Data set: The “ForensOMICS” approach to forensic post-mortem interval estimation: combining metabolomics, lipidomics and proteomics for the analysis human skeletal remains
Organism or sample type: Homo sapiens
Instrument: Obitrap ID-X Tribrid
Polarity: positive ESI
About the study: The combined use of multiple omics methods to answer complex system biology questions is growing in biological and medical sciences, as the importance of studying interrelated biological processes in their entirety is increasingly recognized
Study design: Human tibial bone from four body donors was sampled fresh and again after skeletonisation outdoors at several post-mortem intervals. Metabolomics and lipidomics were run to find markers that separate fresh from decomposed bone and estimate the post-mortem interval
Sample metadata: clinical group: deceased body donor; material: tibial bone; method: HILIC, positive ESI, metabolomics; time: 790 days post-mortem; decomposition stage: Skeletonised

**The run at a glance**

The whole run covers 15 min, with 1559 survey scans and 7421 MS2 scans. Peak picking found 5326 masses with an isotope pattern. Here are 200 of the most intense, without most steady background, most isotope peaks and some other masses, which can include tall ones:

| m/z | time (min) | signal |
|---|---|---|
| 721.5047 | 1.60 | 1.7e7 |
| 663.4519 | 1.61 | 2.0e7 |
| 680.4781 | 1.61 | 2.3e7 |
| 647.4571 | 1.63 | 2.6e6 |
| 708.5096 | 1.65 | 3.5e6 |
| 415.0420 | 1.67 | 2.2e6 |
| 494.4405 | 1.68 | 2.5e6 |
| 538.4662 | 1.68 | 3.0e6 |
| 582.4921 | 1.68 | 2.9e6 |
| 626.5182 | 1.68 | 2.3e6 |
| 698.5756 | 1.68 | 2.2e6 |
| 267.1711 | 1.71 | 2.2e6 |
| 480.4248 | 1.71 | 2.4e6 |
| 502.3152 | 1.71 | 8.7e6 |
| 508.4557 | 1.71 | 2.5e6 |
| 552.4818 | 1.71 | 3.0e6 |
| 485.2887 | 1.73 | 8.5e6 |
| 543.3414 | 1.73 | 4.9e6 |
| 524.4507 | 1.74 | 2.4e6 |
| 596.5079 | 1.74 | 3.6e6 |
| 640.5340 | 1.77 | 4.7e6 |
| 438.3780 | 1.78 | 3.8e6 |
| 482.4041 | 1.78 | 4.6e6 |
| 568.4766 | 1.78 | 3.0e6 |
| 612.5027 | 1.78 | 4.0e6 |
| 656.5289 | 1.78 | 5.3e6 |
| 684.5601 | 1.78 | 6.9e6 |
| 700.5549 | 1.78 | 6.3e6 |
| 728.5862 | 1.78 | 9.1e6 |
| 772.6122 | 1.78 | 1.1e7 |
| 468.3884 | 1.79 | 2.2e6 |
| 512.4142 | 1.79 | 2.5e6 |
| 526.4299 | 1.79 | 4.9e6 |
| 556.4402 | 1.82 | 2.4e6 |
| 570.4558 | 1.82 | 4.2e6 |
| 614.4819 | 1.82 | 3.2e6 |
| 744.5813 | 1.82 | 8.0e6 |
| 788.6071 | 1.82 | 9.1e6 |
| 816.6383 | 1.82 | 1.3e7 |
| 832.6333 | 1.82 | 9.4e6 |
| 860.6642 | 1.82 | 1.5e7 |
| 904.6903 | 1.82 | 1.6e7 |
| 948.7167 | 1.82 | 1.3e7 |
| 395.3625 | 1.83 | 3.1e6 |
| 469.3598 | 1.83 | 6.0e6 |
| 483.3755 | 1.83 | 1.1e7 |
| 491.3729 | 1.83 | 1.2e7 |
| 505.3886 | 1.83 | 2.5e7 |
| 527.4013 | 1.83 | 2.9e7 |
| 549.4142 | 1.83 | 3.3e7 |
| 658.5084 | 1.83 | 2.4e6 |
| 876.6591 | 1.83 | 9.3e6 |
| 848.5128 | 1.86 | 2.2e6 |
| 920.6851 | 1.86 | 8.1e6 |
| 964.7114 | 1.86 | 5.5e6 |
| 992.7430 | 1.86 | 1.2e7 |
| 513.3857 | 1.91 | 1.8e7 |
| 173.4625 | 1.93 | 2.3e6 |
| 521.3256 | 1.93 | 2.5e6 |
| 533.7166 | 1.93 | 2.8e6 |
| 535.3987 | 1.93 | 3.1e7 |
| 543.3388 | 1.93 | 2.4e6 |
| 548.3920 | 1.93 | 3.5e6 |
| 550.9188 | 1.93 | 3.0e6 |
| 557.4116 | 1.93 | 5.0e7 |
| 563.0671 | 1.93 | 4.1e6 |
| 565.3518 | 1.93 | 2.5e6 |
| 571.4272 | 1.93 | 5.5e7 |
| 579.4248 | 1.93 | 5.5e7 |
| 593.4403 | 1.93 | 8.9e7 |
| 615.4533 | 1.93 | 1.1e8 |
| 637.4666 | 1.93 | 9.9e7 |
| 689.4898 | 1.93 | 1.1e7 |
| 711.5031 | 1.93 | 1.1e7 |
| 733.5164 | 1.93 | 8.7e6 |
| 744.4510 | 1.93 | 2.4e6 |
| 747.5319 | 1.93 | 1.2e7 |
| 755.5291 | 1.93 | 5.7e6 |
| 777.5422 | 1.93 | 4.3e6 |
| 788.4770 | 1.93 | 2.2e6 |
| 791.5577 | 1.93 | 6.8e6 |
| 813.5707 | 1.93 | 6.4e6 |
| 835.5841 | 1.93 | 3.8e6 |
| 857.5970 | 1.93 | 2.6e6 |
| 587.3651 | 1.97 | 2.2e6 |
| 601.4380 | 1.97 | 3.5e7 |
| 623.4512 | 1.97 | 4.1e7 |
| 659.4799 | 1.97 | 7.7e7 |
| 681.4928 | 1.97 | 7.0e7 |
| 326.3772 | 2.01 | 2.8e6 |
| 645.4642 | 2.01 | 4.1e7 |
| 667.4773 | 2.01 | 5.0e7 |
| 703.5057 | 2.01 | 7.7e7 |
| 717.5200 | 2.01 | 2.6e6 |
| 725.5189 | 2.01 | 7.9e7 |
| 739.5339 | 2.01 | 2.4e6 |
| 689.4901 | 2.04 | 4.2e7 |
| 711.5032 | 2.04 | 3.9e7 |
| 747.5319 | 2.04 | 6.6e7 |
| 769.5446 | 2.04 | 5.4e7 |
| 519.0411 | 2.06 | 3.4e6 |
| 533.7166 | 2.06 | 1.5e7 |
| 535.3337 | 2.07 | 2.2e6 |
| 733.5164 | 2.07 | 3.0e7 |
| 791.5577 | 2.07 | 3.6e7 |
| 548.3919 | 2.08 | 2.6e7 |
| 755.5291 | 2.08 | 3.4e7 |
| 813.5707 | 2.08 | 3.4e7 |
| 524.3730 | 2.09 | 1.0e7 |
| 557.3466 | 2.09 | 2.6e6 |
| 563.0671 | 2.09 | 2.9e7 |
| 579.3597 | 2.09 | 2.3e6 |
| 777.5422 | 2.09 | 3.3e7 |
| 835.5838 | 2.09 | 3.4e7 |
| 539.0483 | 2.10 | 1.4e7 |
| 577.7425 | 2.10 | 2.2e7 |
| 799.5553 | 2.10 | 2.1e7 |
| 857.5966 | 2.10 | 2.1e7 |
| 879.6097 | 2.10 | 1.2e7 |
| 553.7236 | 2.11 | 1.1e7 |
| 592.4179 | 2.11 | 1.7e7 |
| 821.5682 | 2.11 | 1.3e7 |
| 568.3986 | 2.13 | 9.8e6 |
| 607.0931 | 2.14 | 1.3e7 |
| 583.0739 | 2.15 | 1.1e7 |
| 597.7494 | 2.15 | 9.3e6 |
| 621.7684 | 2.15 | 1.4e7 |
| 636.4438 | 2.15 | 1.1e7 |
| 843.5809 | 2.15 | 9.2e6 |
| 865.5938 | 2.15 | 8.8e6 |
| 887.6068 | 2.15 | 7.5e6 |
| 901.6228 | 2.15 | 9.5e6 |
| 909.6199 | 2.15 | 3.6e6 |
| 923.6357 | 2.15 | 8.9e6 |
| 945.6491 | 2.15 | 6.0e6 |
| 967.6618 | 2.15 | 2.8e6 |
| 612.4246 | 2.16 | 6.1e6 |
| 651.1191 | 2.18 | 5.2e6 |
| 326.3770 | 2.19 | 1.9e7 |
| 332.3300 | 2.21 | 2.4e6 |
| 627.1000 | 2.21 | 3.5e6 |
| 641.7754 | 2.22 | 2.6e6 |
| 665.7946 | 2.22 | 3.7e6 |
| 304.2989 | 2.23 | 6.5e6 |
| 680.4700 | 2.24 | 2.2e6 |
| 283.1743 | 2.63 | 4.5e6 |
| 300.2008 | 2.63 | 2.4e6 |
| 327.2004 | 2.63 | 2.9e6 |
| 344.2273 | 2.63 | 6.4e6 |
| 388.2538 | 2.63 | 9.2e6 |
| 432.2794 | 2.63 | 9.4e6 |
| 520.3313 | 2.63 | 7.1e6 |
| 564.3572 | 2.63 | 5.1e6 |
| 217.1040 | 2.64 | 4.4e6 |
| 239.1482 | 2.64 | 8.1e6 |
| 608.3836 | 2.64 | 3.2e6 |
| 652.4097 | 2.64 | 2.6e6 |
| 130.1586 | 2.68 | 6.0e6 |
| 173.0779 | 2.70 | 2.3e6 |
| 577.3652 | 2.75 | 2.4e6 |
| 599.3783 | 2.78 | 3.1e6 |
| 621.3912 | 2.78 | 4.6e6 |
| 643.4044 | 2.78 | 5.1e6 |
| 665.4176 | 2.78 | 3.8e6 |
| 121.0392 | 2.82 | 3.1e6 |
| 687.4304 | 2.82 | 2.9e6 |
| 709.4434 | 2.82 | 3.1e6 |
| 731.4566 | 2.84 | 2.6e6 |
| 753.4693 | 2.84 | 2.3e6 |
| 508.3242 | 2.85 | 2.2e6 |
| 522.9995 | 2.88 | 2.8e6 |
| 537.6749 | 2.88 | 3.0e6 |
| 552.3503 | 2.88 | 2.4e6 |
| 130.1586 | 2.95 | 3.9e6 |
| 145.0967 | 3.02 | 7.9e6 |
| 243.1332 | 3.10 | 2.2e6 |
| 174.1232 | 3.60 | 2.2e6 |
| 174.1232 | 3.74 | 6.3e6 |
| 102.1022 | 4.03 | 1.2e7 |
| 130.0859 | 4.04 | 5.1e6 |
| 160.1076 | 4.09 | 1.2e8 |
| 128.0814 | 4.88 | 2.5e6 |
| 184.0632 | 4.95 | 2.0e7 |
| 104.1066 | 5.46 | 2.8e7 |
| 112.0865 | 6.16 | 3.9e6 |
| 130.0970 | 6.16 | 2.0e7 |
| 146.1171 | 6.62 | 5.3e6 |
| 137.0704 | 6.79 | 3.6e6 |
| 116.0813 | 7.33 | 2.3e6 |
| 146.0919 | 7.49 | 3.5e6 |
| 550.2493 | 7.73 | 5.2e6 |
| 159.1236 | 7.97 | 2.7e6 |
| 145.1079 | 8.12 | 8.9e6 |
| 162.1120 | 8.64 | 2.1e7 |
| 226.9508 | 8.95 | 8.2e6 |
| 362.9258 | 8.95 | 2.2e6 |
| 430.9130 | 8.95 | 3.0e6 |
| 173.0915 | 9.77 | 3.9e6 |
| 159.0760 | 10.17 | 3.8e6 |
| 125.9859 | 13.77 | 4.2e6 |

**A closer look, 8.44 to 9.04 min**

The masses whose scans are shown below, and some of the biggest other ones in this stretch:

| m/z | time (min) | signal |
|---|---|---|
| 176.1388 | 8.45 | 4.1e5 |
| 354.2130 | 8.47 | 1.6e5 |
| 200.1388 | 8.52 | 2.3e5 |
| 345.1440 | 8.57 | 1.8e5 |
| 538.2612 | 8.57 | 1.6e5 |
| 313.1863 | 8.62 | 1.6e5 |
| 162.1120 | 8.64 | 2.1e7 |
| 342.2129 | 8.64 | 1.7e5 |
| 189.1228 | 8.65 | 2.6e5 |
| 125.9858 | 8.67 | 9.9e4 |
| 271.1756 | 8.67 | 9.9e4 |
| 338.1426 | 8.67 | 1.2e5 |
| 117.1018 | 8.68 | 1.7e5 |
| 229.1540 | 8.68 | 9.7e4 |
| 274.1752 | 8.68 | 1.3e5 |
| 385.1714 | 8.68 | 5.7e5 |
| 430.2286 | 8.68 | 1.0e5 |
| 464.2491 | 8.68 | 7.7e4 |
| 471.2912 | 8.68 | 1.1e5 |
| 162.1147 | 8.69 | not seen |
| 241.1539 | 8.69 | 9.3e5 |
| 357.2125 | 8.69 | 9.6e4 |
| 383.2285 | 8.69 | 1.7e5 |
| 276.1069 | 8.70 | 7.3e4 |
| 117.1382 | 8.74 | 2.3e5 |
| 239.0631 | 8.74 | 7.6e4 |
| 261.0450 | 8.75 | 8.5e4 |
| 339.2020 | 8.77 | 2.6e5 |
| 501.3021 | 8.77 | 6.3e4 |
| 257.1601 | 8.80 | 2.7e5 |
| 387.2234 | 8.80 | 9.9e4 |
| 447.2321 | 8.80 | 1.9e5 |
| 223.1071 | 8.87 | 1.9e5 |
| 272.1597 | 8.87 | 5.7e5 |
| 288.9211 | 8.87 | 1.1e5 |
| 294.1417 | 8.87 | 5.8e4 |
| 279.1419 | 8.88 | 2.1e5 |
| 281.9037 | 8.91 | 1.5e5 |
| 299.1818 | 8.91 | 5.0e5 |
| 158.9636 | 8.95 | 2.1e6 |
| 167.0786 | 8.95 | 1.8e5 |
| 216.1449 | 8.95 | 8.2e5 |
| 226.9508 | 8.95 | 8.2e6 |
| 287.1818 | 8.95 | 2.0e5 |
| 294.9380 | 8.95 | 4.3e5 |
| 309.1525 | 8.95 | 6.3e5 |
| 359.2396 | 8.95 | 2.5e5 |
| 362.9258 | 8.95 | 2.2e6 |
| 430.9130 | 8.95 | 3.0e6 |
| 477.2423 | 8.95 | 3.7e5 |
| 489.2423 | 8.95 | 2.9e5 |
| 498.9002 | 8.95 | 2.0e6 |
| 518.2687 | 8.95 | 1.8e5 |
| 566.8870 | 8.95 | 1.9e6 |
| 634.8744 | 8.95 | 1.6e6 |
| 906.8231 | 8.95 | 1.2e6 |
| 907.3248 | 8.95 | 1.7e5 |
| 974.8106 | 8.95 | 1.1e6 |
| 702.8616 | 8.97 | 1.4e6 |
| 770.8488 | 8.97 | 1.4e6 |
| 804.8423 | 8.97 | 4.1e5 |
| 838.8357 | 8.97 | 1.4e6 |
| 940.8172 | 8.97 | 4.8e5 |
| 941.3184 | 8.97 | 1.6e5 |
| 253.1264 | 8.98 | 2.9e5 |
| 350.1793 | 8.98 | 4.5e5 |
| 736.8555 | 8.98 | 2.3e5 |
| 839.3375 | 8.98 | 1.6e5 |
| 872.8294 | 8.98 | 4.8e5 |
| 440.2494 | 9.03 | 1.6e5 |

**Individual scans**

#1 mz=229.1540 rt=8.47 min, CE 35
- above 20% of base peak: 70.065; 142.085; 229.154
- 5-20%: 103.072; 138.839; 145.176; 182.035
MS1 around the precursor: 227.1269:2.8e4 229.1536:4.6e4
Tentative composition C11H21N2O3+. Confidence 0.52.
Annotated peaks:
m/z 229.154 precursor
m/z 142.085 C7H12NO2+ (C4H9NO lost)
m/z 70.065 C4H8N+ (C7H13NO3 lost)

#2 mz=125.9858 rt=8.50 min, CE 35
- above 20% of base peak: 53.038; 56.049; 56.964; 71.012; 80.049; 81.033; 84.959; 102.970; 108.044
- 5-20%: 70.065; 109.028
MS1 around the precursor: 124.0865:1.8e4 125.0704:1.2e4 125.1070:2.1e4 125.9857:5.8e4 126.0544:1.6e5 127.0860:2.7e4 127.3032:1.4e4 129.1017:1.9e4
No annotation. The spectrum may be mixed.

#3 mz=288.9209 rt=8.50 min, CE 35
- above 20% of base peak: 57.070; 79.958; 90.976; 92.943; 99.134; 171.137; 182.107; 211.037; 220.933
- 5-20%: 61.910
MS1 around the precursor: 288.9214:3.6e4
Unassigned.

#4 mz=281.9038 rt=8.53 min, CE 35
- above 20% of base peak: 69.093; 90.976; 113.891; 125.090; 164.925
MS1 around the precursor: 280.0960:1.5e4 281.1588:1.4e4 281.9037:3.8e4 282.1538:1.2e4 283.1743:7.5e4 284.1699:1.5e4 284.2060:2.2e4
Likely inorganic or metal-containing ion. Confidence 0.65.

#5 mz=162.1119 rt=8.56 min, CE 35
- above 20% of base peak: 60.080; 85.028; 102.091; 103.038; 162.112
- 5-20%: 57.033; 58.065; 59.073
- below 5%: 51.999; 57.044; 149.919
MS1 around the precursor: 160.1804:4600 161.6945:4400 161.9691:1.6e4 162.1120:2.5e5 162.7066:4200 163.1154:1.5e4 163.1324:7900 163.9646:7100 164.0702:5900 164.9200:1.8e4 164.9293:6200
Composition C7H16NO3+; not identified further. Confidence 1.00. Class: Organonitrogen compounds.
Annotated peaks:
m/z 162.112 precursor
m/z 103.038 C4H7O3+ (C3H9N lost)
m/z 102.091 C5H12NO+ (C2H4O2 lost)
m/z 85.028 C4H5O2+
m/z 60.080 C3H10N+ (C4H6O3 lost)
m/z 58.065 C3H8N+ (C4H8O3 lost)
m/z 57.033 C3H5O+ (C4H11NO2 lost)

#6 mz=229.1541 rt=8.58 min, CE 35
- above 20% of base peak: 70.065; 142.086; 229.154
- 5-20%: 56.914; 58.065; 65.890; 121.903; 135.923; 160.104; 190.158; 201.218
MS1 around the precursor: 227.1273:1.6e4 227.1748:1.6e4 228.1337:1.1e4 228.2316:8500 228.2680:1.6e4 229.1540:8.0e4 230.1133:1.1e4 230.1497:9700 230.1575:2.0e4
C11H21N2O3+; most likely C11H20N2O3 as [M+H]+. No structure assigned. This scan alone may not settle the call. Confidence 0.83.
Candidates for C11H20N2O3 [M+H]+, with the chance of each:
CC(C)NC(=O)C1CCCN1C(=O)C(C)O: 8%
Tmap, CC(C(=O)N1CCCC1C(=O)[O-])[N+](C)(C)C: 3%
something else: 89%
Annotated peaks:
m/z 229.154 precursor
m/z 142.086 C7H12NO2+ (C4H9NO lost)
m/z 70.065 C4H8N+ (C7H13NO3 lost)
m/z 58.065 C3H8N+ (C8H13NO3 lost)

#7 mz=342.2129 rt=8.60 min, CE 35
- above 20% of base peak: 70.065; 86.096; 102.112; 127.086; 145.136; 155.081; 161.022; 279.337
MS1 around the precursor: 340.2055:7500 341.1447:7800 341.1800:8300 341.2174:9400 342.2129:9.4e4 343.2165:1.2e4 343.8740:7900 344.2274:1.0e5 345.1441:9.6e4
C15H28N5O4+; most likely C15H27N5O4 as [M+H]+. No structure assigned. Confidence 0.95. Class: Polypeptides.
Annotated peaks:
m/z 161.022 C9H5O3+
m/z 155.081 C7H11N2O2+ (C8H17N3O2 lost)
m/z 127.086 C6H11N2O+
m/z 86.096 C5H12N+
m/z 70.065 C4H8N+

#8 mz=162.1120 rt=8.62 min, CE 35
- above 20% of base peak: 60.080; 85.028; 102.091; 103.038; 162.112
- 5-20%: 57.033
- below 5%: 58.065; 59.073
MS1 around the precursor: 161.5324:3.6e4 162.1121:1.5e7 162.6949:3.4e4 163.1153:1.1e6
Composition C7H16NO3+; not identified further. Confidence 1.00. Class: Organonitrogen compounds.
Annotated peaks:
m/z 162.112 precursor
m/z 103.038 C4H7O3+ (C3H9N lost)
m/z 102.091 C5H12NO+ (C2H4O2 lost)
m/z 85.028 C4H5O2+
m/z 60.080 C3H10N+ (C4H6O3 lost)
m/z 58.065 C3H8N+ (C4H8O3 lost)
m/z 57.033 C3H5O+ (C4H11NO2 lost)

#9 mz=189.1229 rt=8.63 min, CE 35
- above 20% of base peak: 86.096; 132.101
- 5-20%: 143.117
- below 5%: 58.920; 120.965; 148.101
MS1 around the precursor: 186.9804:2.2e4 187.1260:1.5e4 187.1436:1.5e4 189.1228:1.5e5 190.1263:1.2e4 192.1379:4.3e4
C8H17N2O3+; most likely C8H16N2O3 as [M+H]+. No structure assigned. Confidence 0.98. Class: Carboxylic acids and derivatives.
Candidates for C8H16N2O3 [M+H]+, with the chance of each:
Gly-Ile, CCC(C)C(NC(=O)CN)C(=O)O: 16%
Gly-Leu, CC(C)CC(NC(=O)CN)C(=O)O: 12%
something else: 72%
Annotated peaks:
m/z 143.117 C7H15N2O+ (CH2O2 lost)
m/z 132.101 C6H14NO2+ (C2H3NO lost)
m/z 86.096 C5H12N+ (C3H5NO3 lost)

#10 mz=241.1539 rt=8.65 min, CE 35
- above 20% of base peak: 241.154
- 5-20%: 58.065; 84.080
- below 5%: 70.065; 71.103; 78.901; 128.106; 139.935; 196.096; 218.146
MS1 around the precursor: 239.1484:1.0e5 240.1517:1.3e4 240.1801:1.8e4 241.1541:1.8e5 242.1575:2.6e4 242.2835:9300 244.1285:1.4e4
Composition C12H21N2O3+; not identified further. Confidence 1.00. Class: Carboxylic acids and derivatives.
Annotated peaks:
m/z 241.154 precursor
m/z 196.096 C10H14NO3+ (C2H7N lost)
m/z 128.106 C7H14NO+ (C5H7NO2 lost)
m/z 84.080 C5H10N+ (C7H11NO3 lost)
m/z 70.065 C4H8N+ (C8H13NO3 lost)
m/z 58.065 C3H8N+ (C9H13NO3 lost)

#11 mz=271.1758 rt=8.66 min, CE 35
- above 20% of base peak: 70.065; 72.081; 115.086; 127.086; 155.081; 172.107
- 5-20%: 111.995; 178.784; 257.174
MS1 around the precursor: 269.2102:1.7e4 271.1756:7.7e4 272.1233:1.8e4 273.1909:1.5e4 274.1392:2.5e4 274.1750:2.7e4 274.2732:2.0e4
C12H23N4O3+; most likely C12H22N4O3 as [M+H]+. No structure assigned. Confidence 0.99. Class: Polypeptides.
Candidates for C12H22N4O3 [M+H]+, with the chance of each:
CC(C)C(N)C(=O)NCC(=O)N1CCCC1C(N)=O (in silico): 21%
something else: 79%
Annotated peaks:
m/z 172.107 C7H14N3O2+ (C5H9NO lost)
m/z 155.081 C7H11N2O2+ (C5H12N2O lost)
m/z 127.086 C6H11N2O+ (C6H12N2O2 lost)
m/z 115.086 C5H11N2O+ (C7H12N2O2 lost)
m/z 72.081 C4H10N+ (C8H13N3O3 lost)
m/z 70.065 C4H8N+

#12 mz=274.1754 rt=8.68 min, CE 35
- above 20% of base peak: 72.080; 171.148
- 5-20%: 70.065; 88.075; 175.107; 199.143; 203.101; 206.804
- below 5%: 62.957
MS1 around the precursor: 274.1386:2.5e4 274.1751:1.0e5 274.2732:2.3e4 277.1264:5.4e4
Tentatively Val-Val-Gly, CC(C)C(N)C(=O)NC(C(=O)NCC(=O)O)C(C)C or a related isomer (C12H23N3O4, [M+H]+). Confidence 0.58.
Annotated peaks:
m/z 203.101 C8H15N2O4+ (C4H9N lost)
m/z 199.143 C10H19N2O2+ (C2H5NO2 lost)
m/z 175.107 C7H15N2O3+ (C5H9NO lost)
m/z 171.148 C9H19N2O+ (C3H5NO3 lost)
m/z 88.075 C4H10NO+ (C8H14N2O3 lost)
m/z 72.080 C4H10N+
m/z 70.065 C4H8N+

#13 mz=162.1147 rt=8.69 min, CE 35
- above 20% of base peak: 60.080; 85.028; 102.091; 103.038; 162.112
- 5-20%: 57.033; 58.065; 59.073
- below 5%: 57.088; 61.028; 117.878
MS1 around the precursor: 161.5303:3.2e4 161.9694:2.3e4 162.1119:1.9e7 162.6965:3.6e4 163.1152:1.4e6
No annotation.

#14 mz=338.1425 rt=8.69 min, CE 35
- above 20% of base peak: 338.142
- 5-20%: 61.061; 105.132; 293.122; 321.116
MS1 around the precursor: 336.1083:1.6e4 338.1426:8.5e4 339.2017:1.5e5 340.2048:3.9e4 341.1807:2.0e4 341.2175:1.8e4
Tentative composition C12H21N5NaO5+. This scan alone may not settle the call.

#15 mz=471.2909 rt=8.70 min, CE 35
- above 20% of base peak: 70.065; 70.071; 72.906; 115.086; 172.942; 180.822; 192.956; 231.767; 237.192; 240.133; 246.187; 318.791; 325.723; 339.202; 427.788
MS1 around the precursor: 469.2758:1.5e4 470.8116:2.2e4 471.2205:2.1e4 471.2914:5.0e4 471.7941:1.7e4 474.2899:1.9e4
Tentative composition C21H39N6O6+. This ion alone may not settle the call. Much of the strong signal is not assigned to this ion. The spectrum may be mixed.

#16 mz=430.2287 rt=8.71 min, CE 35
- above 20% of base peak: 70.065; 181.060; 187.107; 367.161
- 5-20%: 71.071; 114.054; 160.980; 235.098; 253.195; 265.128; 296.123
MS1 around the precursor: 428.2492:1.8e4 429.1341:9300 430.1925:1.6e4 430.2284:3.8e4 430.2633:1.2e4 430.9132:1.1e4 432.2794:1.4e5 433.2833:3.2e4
No annotation.

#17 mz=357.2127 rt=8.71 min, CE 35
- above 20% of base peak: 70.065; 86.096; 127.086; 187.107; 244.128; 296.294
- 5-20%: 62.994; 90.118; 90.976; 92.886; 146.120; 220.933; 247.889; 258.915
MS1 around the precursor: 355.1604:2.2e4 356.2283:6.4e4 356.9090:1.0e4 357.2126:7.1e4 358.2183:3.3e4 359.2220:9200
Unknown.

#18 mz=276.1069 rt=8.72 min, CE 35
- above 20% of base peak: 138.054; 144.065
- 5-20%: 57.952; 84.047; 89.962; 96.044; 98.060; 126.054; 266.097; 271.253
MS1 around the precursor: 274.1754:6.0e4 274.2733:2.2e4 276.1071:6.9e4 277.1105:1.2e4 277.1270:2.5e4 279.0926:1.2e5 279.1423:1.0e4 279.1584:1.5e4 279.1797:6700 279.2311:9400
Likely N-Acetylmuramic Acid, CC(=O)NC1C(O)OC(CO)C(O)C1OC(C)C(=O)O or a close isomer (C11H19NO8, [M+H-H2O]+). Confidence 0.78. Class: Organooxygen compounds.
Candidates, with the chance of each:
N-Acetylmuramic Acid, CC(=O)NC1C(O)OC(CO)C(O)C1OC(C)C(=O)O as [M+H-H2O]+: 37%
CC(O)=NC1C2OCC(O2)C(O)C1OC(C)C(=O)O as [M+H]+: 13%
something else: 50%
Annotated peaks:
m/z 144.065 C6H10NO3+ (C5H8O4 lost)
m/z 138.054 C7H8NO2+ (C4H10O5 lost)
m/z 126.054 C6H8NO2+ (C5H10O5 lost)
m/z 98.060 C5H8NO+ (C6H10O6 lost)
m/z 96.044 C5H6NO+ (C6H12O6 lost)

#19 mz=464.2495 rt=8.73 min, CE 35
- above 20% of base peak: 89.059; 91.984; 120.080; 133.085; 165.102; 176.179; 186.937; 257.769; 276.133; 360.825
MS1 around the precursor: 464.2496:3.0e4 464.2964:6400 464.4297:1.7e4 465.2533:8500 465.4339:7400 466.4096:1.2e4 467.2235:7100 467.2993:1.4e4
Unknown.

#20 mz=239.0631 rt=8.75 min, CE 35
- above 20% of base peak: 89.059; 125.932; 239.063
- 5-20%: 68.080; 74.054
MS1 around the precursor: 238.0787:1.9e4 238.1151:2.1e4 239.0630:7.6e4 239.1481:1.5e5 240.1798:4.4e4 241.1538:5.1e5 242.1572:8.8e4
C8H12N2NaO5+; most likely C8H12N2O5 as [M+Na]+. No structure assigned. Confidence 0.78. Class: Carboxylic acids and derivatives. This ion alone may not settle the call. The spectrum may be mixed.
Annotated peaks:
m/z 239.063 precursor
m/z 89.059 C4H9O2+ (C4H3N2NaO3 lost)

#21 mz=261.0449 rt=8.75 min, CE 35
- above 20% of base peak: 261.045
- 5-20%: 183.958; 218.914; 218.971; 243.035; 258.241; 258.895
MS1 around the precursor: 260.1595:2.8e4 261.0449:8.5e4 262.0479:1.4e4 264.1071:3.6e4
Appears at about the same time as scan 20, and the two masses fit one molecule, C8H12N2O5, as [M+Na]+ there and [M+2Na-H]+ here. From this scan alone: Likely inorganic or metal-containing ion. Confidence 0.65.

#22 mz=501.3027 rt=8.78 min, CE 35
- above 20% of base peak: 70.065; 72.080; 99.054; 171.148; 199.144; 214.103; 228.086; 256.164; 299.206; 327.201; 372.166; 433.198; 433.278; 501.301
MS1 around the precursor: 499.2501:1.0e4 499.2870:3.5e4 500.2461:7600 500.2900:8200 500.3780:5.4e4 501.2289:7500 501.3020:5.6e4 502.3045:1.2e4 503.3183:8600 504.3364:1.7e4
No annotation.

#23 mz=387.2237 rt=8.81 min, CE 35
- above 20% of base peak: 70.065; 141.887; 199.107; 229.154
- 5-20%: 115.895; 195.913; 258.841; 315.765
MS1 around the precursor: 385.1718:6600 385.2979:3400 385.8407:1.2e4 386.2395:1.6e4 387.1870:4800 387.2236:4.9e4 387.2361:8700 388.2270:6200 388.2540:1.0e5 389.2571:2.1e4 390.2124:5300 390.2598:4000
C17H31N4O6+; most likely C17H30N4O6 as [M+H]+. No structure assigned. Confidence 0.90. Class: Polypeptides. This scan alone may not settle the call.
Annotated peaks:
m/z 229.154 C11H21N2O3+ (C6H10N2O3 lost)
m/z 199.107 C9H15N2O3+ (C8H16N2O3 lost)
m/z 70.065 C4H8N+

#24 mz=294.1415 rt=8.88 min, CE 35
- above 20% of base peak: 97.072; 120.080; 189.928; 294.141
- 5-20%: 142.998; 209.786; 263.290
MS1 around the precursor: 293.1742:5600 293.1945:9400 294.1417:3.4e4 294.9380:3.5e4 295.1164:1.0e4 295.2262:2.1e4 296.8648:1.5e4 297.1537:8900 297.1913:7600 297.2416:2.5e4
Composition C12H21N3NaO4+; not identified further. This ion alone may not settle the call.

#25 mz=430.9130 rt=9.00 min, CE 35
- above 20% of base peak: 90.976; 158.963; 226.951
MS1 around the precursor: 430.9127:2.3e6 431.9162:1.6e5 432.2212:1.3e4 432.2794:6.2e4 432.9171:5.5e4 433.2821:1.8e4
Likely salt cluster ion. Confidence 0.84.

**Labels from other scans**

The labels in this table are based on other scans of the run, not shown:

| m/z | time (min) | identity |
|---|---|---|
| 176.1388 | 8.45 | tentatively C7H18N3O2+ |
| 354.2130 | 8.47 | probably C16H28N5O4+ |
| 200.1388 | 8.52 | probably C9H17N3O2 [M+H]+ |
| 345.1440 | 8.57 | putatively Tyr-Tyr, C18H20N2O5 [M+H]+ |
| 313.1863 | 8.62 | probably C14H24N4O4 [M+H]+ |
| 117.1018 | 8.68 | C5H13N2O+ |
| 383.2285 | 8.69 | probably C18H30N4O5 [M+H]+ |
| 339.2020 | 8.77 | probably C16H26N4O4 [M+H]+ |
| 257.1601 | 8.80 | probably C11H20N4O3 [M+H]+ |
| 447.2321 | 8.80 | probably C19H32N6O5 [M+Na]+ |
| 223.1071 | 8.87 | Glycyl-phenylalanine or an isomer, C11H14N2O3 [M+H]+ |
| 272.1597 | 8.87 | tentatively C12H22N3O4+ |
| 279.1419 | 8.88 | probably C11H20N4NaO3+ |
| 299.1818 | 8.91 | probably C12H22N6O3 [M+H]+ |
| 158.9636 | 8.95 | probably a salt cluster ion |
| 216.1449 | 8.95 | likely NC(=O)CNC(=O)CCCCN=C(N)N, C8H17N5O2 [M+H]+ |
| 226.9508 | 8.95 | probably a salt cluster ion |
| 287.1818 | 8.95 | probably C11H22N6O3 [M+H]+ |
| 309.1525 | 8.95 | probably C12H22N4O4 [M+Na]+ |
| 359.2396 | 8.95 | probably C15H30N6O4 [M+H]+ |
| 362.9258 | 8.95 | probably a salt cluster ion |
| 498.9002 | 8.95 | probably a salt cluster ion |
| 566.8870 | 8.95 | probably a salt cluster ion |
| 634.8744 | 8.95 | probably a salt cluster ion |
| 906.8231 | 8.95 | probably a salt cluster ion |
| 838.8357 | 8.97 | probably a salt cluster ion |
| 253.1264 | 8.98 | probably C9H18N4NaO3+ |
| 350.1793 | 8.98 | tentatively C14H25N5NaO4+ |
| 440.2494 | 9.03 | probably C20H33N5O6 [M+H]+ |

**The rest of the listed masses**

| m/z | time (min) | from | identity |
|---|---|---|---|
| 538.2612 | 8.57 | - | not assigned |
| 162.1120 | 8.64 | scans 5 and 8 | C7H16NO3+ |
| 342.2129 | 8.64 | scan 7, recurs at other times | probably C15H27N5O4 [M+H]+ (perhaps background, or a peak's tail) |
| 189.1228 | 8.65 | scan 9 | probably C8H16N2O3 [M+H]+ |
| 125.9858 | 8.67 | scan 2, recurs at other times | not assigned (perhaps background, or a peak's tail) |
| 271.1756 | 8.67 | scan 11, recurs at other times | probably C12H22N4O3 [M+H]+ (perhaps background, or a peak's tail) |
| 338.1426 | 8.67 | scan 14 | tentatively C12H21N5NaO5+ |
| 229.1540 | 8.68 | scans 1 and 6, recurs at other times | probably C11H20N2O3 [M+H]+ (perhaps background, or a peak's tail) |
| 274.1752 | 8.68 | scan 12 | tentatively Val-Val-Gly or an isomer, C12H23N3O4 [M+H]+ |
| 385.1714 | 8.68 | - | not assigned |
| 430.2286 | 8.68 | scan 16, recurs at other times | not assigned (perhaps background, or a peak's tail) |
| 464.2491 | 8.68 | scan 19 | not assigned |
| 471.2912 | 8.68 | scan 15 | tentatively C21H39N6O6+ (the spectrum may be mixed) |
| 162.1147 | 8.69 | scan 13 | not assigned |
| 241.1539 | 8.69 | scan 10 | C12H21N2O3+ |
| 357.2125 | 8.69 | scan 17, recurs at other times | not assigned (perhaps background, or a peak's tail) |
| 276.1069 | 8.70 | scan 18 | likely N-Acetylmuramic Acid or an isomer, C11H19NO8 [M+H-H2O]+ |
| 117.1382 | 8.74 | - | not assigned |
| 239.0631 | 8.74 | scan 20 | probably C8H12N2O5 [M+Na]+ (the spectrum may be mixed) |
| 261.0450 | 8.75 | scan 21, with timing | probably [M+2Na-H]+ of the molecule that gives 239.0631 (C8H12N2O5) |
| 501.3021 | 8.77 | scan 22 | not assigned |
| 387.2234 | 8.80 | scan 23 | probably C17H30N4O6 [M+H]+ |
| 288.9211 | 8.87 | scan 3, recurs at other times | not assigned (perhaps background, or a peak's tail) |
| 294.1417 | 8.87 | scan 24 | probably C12H21N3NaO4+ |
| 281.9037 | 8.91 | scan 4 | probably an inorganic or metal-containing ion |
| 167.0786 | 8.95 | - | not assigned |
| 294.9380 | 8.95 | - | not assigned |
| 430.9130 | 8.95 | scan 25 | probably a salt cluster ion |
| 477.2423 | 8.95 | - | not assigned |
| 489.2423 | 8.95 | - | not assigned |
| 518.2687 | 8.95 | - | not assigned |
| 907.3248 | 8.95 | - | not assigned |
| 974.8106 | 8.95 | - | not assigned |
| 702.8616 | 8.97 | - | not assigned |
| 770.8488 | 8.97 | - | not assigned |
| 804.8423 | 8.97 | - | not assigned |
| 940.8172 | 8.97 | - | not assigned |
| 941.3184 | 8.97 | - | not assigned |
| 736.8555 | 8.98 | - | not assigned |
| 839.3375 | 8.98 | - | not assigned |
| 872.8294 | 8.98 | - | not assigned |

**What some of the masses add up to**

- At 8.74 min, 2 masses probably come from one molecule, C8H12N2O5: 239.0631 [M+Na]+ and 261.0450 [M+2Na-H]+.